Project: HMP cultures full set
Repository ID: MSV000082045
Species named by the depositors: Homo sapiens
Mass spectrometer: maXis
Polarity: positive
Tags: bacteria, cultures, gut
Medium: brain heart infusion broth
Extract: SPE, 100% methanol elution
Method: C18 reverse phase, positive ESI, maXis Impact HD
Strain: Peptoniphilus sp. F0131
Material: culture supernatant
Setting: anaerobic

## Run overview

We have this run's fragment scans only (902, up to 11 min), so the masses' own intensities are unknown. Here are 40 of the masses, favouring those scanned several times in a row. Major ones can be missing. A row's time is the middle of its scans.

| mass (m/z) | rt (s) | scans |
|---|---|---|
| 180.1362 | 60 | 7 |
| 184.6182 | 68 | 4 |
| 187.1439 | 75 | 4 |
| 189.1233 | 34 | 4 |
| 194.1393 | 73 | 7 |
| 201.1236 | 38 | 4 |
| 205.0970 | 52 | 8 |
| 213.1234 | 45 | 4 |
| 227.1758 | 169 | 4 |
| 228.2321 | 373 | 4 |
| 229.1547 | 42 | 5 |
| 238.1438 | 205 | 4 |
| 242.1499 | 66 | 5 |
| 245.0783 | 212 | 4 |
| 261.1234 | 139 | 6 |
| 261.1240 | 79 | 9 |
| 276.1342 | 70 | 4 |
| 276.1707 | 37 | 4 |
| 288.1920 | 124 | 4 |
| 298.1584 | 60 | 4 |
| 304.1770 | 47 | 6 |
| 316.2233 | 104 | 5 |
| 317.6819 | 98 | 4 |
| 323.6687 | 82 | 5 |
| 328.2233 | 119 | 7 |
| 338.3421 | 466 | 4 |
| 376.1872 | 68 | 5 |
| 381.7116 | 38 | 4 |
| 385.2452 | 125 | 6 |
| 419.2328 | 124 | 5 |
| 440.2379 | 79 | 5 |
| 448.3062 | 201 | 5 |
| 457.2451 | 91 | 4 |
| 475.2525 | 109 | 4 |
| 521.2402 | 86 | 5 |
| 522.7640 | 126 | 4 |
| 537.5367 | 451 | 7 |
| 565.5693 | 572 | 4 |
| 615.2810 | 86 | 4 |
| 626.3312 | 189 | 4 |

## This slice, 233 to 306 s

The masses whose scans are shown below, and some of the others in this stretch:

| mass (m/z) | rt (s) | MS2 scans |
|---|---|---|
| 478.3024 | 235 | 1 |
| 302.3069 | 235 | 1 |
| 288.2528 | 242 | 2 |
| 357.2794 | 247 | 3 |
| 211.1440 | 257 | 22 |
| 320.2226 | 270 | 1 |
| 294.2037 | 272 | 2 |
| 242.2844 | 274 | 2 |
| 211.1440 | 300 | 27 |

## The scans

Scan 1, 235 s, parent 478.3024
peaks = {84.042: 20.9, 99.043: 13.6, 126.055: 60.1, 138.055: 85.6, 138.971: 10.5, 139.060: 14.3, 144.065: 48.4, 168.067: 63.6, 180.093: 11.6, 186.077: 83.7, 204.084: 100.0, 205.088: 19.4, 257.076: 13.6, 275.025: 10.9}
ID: Fragments with one fitting formula: 144.065 C6H10NO3+, 138.055 C7H8NO2+.

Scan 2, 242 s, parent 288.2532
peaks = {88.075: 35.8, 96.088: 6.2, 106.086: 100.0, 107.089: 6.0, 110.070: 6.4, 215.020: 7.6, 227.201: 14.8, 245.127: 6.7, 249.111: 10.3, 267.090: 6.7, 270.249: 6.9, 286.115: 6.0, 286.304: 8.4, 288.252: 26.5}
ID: [M+H]+ of C16H33NO3; a weak lead is Lauryl diethanolamide, CCCCCCCCCCCC(=O)N(CCO)CCO or something close to it.
Annotated peaks:
288.252 precursor
227.201 C14H27O2+ (C2H7NO lost)
106.086 C4H12NO2+
88.075 C4H10NO+

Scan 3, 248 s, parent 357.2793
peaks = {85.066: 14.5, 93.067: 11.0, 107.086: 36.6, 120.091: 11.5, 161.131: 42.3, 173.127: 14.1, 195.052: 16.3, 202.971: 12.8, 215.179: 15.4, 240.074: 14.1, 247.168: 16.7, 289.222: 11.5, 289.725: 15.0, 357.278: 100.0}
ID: The ion is C24H37O2+.

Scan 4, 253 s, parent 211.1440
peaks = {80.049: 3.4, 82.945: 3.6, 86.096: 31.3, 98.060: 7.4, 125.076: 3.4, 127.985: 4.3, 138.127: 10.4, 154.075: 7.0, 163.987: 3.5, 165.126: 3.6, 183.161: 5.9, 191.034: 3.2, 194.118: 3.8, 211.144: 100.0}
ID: Likely formula C11H18N2O2 ([M+H]+, ion C11H19N2O2+).
Annotated peaks:
211.144 precursor
194.118 C11H16NO2+ (NH3 lost)
138.127 C9H16N+ (C2H3NO2 lost)
98.060 C5H8NO+
86.096 C5H12N+
80.049 C5H6N+
Candidates for C11H18N2O2 [M+H]+, with the chance of each:
Cyclo(proline-leucine), CC(C)CC1NC(=O)C2CCCN2C1=O 0.19
CCCCC1NC(=O)C2CCCN2C1=O 0.03
other 0.78

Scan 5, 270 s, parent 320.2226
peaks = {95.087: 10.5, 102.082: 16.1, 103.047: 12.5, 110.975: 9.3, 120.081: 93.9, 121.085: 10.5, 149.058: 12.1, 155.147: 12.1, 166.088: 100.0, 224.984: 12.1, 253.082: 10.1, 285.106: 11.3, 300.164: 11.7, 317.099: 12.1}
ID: The ion is C19H30NO3+. A better scan would help confirm this. Some main peaks are unassigned, so the spectrum may be mixed.

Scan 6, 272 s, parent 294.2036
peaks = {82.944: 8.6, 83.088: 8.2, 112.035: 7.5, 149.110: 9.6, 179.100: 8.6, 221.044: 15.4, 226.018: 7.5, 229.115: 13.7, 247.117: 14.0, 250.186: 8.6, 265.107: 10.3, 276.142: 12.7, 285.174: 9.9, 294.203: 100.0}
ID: The ion is C15H29NNaO3+. This ion alone may not settle the call.

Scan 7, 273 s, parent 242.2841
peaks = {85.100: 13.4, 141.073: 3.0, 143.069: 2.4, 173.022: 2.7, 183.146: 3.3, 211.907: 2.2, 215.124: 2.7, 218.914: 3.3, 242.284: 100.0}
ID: The ion is C16H36N+.

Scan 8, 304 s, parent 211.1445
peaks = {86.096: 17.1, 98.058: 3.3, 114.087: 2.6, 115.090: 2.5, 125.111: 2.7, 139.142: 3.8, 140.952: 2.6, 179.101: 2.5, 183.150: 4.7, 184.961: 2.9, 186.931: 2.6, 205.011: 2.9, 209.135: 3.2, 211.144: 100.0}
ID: Likely formula C11H18N2O2 ([M+H]+, ion C11H19N2O2+).

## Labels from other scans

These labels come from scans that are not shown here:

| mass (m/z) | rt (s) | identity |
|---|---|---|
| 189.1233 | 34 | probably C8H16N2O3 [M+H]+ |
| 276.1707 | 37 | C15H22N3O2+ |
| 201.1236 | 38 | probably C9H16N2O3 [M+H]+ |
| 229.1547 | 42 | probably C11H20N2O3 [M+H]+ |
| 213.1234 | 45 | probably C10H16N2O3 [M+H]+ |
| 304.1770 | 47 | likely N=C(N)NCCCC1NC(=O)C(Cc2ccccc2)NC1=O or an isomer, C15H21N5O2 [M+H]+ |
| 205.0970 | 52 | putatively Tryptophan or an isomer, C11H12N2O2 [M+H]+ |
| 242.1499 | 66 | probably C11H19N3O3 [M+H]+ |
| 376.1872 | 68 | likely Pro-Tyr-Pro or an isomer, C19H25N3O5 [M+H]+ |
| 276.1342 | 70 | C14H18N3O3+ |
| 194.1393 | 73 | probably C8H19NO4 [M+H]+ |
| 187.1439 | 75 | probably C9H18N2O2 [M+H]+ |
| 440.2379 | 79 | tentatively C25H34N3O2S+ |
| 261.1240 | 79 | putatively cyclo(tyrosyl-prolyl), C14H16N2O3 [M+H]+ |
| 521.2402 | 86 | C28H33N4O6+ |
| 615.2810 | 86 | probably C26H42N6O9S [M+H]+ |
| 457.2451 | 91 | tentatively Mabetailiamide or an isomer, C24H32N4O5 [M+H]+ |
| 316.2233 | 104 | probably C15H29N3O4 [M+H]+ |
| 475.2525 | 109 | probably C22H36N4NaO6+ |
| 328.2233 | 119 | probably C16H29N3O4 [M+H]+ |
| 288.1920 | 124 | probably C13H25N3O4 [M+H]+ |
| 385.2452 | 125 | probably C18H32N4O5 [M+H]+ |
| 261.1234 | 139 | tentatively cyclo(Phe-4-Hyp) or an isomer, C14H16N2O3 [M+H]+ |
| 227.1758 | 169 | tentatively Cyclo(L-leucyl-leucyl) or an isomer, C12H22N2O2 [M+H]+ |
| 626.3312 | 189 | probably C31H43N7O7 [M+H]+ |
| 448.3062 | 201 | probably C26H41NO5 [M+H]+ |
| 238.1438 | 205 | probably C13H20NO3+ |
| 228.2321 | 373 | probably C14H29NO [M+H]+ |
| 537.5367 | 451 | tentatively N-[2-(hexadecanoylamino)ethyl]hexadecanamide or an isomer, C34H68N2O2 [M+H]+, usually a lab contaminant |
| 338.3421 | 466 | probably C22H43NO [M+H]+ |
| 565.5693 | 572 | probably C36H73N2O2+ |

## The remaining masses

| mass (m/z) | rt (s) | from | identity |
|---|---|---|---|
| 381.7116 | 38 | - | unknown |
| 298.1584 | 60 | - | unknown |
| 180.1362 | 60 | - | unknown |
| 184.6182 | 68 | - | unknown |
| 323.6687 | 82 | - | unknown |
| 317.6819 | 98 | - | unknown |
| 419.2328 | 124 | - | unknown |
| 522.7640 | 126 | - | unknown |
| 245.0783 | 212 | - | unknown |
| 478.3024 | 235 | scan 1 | unknown |
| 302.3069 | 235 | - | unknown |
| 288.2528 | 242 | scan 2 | tentatively Lauryl diethanolamide or an isomer, C16H33NO3 [M+H]+, usually a lab contaminant |
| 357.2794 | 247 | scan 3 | probably C24H37O2+ |
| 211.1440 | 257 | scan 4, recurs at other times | probably C11H18N2O2 [M+H]+ (perhaps background, or a peak's tail) |
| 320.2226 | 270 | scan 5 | probably C19H30NO3+ (the spectrum may be mixed) |
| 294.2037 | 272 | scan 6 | probably C15H29NNaO3+ |
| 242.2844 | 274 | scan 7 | probably C16H36N+ |
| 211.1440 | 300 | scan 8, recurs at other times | probably C11H18N2O2 [M+H]+ (perhaps background, or a peak's tail) |